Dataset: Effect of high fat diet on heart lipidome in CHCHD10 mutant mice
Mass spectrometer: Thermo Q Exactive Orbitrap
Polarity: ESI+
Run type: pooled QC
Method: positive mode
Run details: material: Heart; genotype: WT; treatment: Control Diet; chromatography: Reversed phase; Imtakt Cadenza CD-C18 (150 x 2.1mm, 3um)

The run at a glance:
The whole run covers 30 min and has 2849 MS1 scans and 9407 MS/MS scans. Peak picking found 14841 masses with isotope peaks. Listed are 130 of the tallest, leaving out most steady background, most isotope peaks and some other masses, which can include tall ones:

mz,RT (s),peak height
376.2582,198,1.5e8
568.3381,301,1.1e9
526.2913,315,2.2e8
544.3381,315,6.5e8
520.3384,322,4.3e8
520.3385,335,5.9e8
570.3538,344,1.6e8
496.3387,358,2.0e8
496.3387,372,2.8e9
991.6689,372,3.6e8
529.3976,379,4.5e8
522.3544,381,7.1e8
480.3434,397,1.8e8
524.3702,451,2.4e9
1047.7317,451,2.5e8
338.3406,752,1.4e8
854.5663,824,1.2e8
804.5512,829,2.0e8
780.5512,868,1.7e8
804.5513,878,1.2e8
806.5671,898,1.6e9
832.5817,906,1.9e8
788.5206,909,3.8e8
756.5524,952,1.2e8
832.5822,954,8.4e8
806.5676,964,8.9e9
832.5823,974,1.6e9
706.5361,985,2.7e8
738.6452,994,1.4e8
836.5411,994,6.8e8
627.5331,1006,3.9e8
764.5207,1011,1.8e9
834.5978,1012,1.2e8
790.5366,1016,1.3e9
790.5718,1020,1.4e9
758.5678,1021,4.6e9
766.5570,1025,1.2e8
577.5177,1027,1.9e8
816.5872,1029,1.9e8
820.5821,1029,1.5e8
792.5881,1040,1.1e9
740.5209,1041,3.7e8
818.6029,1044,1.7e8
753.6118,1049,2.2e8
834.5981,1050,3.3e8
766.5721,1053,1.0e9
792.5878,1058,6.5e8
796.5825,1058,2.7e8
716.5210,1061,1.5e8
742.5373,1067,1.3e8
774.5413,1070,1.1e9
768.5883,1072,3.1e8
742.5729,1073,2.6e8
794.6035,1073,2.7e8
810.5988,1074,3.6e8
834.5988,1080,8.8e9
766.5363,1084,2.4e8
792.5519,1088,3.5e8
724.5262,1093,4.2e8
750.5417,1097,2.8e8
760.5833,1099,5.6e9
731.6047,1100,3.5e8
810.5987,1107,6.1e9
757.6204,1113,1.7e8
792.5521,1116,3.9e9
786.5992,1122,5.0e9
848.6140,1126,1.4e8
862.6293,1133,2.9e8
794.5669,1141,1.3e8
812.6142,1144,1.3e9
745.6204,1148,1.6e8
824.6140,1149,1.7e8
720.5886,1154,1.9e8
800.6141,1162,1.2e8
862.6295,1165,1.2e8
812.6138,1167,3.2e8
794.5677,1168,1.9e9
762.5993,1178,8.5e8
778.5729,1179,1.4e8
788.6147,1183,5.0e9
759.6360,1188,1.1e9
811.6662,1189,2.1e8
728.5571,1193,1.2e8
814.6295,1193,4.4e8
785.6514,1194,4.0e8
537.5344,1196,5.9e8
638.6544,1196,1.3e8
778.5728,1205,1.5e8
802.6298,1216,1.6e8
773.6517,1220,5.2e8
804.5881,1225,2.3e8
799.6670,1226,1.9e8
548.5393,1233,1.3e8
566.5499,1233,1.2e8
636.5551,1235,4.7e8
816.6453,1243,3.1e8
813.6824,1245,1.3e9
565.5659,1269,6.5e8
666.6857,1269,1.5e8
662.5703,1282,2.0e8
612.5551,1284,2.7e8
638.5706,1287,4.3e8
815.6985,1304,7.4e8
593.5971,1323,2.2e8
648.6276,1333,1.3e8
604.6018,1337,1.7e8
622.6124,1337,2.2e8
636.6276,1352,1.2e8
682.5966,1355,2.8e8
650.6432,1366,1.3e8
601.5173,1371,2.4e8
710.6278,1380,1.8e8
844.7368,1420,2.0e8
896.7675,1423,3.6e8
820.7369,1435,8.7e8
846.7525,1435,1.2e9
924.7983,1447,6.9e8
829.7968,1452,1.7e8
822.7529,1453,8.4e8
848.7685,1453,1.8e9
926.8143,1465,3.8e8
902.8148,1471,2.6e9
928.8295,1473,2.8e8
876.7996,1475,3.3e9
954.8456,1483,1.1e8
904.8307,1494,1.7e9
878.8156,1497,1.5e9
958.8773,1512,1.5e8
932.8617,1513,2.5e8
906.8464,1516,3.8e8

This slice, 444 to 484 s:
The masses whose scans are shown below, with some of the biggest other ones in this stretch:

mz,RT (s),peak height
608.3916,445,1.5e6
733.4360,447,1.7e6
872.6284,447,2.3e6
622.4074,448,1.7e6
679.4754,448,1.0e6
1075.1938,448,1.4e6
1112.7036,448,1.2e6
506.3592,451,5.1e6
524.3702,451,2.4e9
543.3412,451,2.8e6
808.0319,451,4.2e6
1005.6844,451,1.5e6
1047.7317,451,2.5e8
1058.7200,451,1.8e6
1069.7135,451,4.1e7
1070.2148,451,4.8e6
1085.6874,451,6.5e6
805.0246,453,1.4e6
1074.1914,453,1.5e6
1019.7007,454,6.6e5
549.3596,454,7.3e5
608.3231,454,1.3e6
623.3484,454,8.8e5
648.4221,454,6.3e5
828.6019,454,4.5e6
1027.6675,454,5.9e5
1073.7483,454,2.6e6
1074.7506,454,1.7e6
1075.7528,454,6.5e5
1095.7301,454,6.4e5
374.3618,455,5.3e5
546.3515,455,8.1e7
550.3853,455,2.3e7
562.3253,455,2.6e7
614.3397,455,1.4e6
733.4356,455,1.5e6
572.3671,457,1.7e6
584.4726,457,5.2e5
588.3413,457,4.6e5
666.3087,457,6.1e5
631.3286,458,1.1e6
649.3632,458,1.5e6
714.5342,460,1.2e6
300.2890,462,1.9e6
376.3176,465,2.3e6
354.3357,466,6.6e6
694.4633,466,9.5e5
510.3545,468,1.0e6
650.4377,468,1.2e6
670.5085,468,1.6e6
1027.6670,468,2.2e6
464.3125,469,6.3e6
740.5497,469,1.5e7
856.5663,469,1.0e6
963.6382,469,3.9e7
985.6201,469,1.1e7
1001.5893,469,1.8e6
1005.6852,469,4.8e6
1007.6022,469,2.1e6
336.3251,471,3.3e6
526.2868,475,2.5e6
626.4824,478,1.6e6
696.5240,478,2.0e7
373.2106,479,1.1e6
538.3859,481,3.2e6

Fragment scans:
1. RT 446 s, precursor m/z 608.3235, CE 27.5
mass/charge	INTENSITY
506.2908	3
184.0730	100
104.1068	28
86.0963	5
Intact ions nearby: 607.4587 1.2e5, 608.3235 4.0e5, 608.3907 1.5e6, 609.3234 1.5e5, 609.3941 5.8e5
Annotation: By mass alone: 104.1068 C5H14NO+, 86.0963 C5H12N+. The spectrum may be mixed.

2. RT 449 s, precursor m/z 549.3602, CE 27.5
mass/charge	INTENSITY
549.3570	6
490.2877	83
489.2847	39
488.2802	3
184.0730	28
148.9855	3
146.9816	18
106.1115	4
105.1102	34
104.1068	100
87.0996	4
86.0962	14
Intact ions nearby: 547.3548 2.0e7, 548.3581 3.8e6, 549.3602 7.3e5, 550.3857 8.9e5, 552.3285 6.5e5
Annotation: Neutral losses: C3H9N to 490.2877. By mass alone: 104.1068 C5H14NO+, 86.0962 C5H12N+.

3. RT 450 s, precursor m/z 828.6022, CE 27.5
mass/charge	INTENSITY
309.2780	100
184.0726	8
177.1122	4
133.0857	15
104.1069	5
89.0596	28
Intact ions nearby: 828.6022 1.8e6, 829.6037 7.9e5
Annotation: [M+NH4]+ of C42H82O14; a weak lead is CCCCCCCCC=CCCCCCCCC(=O)OCCOCCOCCOCCOCCOCCOCCOCCOCCOCCOCCOCCO or something close to it.
Peaks:
89.0596: C4H9O2+
133.0857: C6H13O3+
309.2780: C20H37O2+

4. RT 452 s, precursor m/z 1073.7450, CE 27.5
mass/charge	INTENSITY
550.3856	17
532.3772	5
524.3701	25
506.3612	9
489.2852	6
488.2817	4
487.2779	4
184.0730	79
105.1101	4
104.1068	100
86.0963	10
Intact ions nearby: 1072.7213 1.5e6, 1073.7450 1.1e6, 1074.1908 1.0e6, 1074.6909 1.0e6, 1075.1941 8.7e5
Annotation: By mass alone: 104.1068 C5H14NO+, 86.0963 C5H12N+.

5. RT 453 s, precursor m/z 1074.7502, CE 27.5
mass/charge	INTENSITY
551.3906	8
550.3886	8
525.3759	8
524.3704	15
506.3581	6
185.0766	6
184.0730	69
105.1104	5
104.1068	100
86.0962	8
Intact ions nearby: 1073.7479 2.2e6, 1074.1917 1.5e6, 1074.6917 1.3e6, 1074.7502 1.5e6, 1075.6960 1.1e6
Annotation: By mass alone: 104.1068 C5H14NO+, 86.0962 C5H12N+. The spectrum may be mixed.

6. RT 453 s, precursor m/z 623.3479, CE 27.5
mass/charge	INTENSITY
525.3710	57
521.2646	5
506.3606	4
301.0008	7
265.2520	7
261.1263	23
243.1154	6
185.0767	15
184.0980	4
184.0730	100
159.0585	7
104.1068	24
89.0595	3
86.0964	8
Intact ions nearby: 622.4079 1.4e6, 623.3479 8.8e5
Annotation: Neutral losses: H3PO4 to 525.3710. By mass alone: 104.1068 C5H14NO+, 86.0964 C5H12N+.

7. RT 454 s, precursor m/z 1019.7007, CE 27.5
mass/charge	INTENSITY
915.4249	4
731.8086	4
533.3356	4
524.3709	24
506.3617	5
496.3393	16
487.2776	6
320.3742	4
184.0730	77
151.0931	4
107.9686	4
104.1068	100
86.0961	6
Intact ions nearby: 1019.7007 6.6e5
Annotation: Tentative composition C50H105N2O14P2+. Another ion of the same compound would help confirm this.
Peaks:
86.0961: C5H12N+
104.1068: C5H14NO+
487.2776: C20H44N2O9P+
496.3393: C24H51NO7P+

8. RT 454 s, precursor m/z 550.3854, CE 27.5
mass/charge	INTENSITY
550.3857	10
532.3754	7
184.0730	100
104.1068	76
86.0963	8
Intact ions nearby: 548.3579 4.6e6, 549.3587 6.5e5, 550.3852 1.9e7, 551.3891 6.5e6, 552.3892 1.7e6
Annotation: [M+H]+ of LPC 20:1, C28H56NO7P (rule-based lipid annotation).
Peaks:
86.0963: C5H12N+
104.1068: C5H14NO+
532.3754: C28H55NO6P+ loss of H2O
550.3857: C28H57NO7P+ precursor

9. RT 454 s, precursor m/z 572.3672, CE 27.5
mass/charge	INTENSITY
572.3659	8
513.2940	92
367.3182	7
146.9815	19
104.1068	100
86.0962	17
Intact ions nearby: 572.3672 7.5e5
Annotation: Comes out with scan 8, and together they fit one molecule, C28H56NO7P, as [M+H]+ there and [M+Na]+ here. So this ion is probably C28H56NNaO7P+.
Peaks:
86.0962: C5H12N+
104.1068: C5H14NO+
146.9815: C2H5NaO4P+
367.3182: C21H44NaO3+
513.2940: C25H47NaO7P+ loss of C3H9N
572.3659: C28H56NNaO7P+ precursor

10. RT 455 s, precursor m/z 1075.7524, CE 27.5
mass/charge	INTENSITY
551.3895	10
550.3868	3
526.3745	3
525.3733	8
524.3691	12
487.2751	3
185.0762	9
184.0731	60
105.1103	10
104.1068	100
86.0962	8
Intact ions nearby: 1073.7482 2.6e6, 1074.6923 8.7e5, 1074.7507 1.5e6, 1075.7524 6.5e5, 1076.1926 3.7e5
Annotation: By mass alone: 104.1068 C5H14NO+, 86.0962 C5H12N+.

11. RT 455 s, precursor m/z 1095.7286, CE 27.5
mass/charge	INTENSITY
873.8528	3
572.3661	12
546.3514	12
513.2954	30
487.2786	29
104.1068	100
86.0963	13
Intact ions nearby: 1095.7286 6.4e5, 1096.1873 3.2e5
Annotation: By mass alone: 104.1068 C5H14NO+, 86.0963 C5H12N+.

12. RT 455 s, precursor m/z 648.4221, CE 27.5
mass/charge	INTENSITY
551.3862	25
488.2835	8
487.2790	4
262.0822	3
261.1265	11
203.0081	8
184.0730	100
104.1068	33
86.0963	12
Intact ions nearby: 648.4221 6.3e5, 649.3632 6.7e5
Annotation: By mass alone: 104.1068 C5H14NO+, 86.0963 C5H12N+.

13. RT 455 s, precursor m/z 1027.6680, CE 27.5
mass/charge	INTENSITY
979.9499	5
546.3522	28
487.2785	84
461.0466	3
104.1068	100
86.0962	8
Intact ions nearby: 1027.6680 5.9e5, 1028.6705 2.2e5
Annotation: By mass alone: 104.1068 C5H14NO+, 86.0962 C5H12N+.

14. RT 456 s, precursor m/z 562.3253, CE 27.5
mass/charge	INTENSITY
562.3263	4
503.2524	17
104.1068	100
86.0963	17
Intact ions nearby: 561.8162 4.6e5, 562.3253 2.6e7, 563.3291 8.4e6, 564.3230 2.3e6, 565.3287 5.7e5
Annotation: A weak lead: LPC 18:0, C26H54NO7P, [M+K]+.
Peaks:
86.0963: C5H12N+
104.1068: C5H14NO+
503.2524: C23H45KO7P+ loss of C3H9N
562.3263: C26H54KNO7P+ precursor

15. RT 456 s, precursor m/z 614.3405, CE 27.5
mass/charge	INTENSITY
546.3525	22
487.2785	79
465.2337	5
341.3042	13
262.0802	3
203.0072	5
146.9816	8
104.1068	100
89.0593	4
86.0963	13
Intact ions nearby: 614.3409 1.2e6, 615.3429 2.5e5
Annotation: By mass alone: 104.1068 C5H14NO+, 86.0963 C5H12N+.

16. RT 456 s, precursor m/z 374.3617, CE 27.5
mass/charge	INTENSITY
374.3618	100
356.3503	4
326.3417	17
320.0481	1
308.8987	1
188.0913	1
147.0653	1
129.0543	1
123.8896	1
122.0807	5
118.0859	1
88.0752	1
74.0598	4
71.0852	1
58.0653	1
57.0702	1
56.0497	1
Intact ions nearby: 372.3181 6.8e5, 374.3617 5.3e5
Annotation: [M+H]+ of C22H47NO3; a weak lead is N,N-bis(2-hydroxyethyl)octadecan-1-amine oxide, CCCCCCCCCCCCCCCCCC[N+]([O-])(CCO)CCO or something close to it. Likely class: Organonitrogen compounds.
Peaks:
56.0497: C3H6N+
58.0653: C3H8N+
71.0852: C5H11+
74.0598: C3H8NO+
88.0752: C4H10NO+
118.0859: C5H12NO2+
122.0807: C4H12NO3+
326.3417: C21H44NO+ loss of CH4O2
374.3618: C22H48NO3+ precursor

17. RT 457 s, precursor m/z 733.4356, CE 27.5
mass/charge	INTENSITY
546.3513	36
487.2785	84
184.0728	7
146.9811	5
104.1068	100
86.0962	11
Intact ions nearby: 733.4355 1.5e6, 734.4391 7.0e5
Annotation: By mass alone: 104.1068 C5H14NO+, 86.0962 C5H12N+.

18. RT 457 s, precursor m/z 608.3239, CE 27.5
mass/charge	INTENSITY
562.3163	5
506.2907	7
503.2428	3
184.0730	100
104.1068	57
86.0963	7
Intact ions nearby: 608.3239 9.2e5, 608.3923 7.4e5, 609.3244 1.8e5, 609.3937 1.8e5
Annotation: By mass alone: 104.1068 C5H14NO+, 86.0963 C5H12N+.

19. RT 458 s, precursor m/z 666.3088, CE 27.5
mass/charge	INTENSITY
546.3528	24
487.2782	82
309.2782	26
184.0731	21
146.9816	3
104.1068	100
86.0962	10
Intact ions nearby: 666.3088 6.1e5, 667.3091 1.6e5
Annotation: By mass alone: 104.1068 C5H14NO+, 86.0962 C5H12N+.

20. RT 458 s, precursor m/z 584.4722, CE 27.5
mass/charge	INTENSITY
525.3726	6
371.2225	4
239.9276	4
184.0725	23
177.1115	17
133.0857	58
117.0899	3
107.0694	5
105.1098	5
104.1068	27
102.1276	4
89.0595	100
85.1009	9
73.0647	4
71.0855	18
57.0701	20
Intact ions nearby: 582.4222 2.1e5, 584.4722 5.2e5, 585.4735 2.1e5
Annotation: Ion formula C30H66NO9+; adduct and structure open. Likely class: Organooxygen compounds.
Peaks:
57.0701: C4H9+
71.0855: C5H11+
73.0647: C4H9O+
85.1009: C6H13+
89.0595: C4H9O2+
107.0694: C4H11O3+
133.0857: C6H13O3+
177.1115: C8H17O4+

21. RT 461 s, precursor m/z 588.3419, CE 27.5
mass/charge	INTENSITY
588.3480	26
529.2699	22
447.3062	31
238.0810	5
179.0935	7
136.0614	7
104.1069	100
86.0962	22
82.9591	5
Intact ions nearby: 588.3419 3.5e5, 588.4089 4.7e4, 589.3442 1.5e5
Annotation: Appears at about the same time as scan 8, and the two masses fit one molecule, C28H56NO7P, as [M+H]+ there and [M+K]+ here. Lipid LPC 20:1 (C28H56NO7P, [M+K]+); chains and positions are not fixed. Another ion of the same compound would help confirm this.
Peaks:
86.0962: C5H12N+
104.1069: C5H14NO+
529.2699: C25H47KO7P+ loss of C3H9N
588.3480: C28H56KNO7P+ precursor

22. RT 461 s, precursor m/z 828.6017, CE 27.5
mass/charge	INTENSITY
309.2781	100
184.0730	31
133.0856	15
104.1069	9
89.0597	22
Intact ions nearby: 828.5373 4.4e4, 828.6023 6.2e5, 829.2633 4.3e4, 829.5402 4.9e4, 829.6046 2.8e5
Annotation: By mass alone: 133.0856 C6H13O3+, 104.1069 C5H14NO+, 89.0597 C4H9O2+.

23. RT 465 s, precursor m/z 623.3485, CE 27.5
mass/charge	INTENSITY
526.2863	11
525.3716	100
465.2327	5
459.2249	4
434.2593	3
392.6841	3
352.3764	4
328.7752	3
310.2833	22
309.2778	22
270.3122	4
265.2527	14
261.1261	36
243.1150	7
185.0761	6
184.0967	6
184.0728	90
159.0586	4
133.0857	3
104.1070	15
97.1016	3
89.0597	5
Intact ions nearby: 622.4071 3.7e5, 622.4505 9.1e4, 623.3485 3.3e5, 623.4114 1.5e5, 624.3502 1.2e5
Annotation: Neutral losses: H3PO4 to 525.3716. By mass alone: 104.1070 C5H14NO+.

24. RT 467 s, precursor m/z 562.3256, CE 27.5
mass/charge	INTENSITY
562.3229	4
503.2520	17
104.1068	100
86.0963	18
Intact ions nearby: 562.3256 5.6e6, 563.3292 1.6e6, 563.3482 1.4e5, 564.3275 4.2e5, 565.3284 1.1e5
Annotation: A weak lead: LPC 18:0, C26H54NO7P, [M+K]+.
Peaks:
86.0963: C5H12N+
104.1068: C5H14NO+
503.2520: C23H45KO7P+ loss of C3H9N
562.3229: C26H54KNO7P+ precursor

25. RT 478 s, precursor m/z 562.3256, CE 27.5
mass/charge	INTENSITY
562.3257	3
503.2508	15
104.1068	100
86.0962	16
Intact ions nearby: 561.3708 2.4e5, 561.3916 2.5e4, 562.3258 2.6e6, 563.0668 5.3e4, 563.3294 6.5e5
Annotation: A weak lead: LPC 18:0, C26H54NO7P, [M+K]+.
Peaks:
86.0962: C5H12N+
104.1068: C5H14NO+
503.2508: C23H45KO7P+ loss of C3H9N
562.3257: C26H54KNO7P+ precursor

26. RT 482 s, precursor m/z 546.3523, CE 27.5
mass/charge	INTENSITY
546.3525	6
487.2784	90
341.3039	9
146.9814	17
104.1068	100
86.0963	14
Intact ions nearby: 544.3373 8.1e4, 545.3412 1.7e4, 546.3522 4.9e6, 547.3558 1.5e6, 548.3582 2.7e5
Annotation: This mass peaks at the same time as that of scan 14, and the two masses fit one molecule, C26H54NO7P, as [M+K]+ there and [M+Na]+ here. Lipid LPC 18:0 (C26H54NO7P, [M+Na]+), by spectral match. Class: lysophosphatidylcholine.
Peaks:
86.0963: C5H12N+
104.1068: C5H14NO+
146.9814: C2H5NaO4P+
341.3039: C21H41O3+
487.2784: C23H45NaO7P+ loss of C3H9N
546.3525: C26H54NNaO7P+ precursor

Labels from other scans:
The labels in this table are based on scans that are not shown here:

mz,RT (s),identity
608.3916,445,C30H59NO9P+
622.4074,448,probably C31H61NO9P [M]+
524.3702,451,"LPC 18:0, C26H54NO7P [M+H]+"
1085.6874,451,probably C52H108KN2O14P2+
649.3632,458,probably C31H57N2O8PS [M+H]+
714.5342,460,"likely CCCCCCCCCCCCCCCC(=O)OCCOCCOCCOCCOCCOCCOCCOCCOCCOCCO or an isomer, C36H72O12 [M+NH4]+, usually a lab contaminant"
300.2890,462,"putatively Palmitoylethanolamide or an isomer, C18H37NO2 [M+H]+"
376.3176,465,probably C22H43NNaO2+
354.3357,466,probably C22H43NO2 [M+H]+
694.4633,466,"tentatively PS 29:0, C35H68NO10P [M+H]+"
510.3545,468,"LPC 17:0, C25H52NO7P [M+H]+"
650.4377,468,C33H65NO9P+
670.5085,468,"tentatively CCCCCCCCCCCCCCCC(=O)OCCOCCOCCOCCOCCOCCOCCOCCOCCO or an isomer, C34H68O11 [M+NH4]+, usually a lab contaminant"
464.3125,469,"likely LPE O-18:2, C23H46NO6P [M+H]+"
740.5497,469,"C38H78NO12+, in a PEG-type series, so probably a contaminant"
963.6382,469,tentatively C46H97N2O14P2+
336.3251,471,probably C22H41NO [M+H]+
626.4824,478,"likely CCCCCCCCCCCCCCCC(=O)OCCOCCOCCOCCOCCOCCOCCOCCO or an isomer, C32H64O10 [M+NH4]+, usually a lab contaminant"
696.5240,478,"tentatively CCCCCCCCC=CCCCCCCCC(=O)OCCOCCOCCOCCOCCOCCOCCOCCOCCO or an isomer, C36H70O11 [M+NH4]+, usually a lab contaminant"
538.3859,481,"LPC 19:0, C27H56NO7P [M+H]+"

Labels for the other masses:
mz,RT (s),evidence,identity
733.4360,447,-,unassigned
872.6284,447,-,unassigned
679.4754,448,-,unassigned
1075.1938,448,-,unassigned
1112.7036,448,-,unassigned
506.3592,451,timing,probably [M+H-H2O]+ of the molecule that gives 524.3702 (LPC 18:0)
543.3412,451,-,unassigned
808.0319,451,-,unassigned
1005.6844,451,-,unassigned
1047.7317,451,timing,probably [2M+H]+ of the molecule that gives 524.3702 (LPC 18:0)
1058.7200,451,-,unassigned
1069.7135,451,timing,probably [2M+Na]+ of the molecule that gives 524.3702 (LPC 18:0)
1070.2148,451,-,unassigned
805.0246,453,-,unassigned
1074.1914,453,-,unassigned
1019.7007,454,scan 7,tentatively C50H105N2O14P2+
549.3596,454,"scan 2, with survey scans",probably an isotope peak of 546.3515
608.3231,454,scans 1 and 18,unassigned
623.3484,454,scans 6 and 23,unassigned
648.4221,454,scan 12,unassigned
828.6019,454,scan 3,"tentatively CCCCCCCCC=CCCCCCCCC(=O)OCCOCCOCCOCCOCCOCCOCCOCCOCCOCCOCCOCCO or an isomer, C42H82O14 [M+NH4]+, usually a lab contaminant"
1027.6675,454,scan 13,unassigned
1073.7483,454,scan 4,unassigned
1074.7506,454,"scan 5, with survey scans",probably an isotope peak of 1073.7483
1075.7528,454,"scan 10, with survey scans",probably an isotope peak of 1073.7483
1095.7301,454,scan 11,unassigned
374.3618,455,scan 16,"tentatively N,N-bis(2-hydroxyethyl)octadecan-1-amine oxide or an isomer, C22H47NO3 [M+H]+, usually a lab contaminant"
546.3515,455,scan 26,"putatively LPC 18:0, C26H54NO7P [M+Na]+"
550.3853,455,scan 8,"LPC 20:1, C28H56NO7P [M+H]+"
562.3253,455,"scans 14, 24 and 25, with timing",probably [M+K]+ of the molecule that gives 546.3515 (putatively LPC 18:0)
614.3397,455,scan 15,unassigned
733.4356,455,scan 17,unassigned
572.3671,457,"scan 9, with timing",probably [M+Na]+ of the molecule that gives 550.3853 (LPC 20:1)
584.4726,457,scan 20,C30H66NO9+
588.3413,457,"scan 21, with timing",probably [M+K]+ of the molecule that gives 550.3853 (LPC 20:1)
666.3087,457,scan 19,unassigned
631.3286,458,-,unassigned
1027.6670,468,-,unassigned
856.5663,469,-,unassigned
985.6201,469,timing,probably [M+Na]+ of the molecule that gives 963.6382 (tentatively C46H96N2O14P2)
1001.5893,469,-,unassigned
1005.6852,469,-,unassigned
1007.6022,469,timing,probably [M+2Na-H]+ of the molecule that gives 963.6382 (tentatively C46H96N2O14P2)
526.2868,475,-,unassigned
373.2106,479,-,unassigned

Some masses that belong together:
- At 451 s, 4 masses probably come from one molecule, LPC 18:0 (C26H54NO7P): 524.3702 [M+H]+, 506.3592 [M+H-H2O]+, 1047.7317 [2M+H]+ and 1069.7135 [2M+Na]+.
- At 455 s, 2 masses probably come from one molecule, putatively LPC 18:0 (C26H54NO7P): 546.3515 [M+Na]+ and 562.3253 [M+K]+.
- At 455 s, 3 masses probably come from one molecule, LPC 20:1 (C28H56NO7P): 550.3853 [M+H]+, 572.3671 [M+Na]+ and 588.3413 [M+K]+.
- At 469 s, 3 masses probably come from one molecule, C46H96N2O14P2: 963.6382 [M+H]+, 985.6201 [M+Na]+ and 1007.6022 [M+2Na-H]+.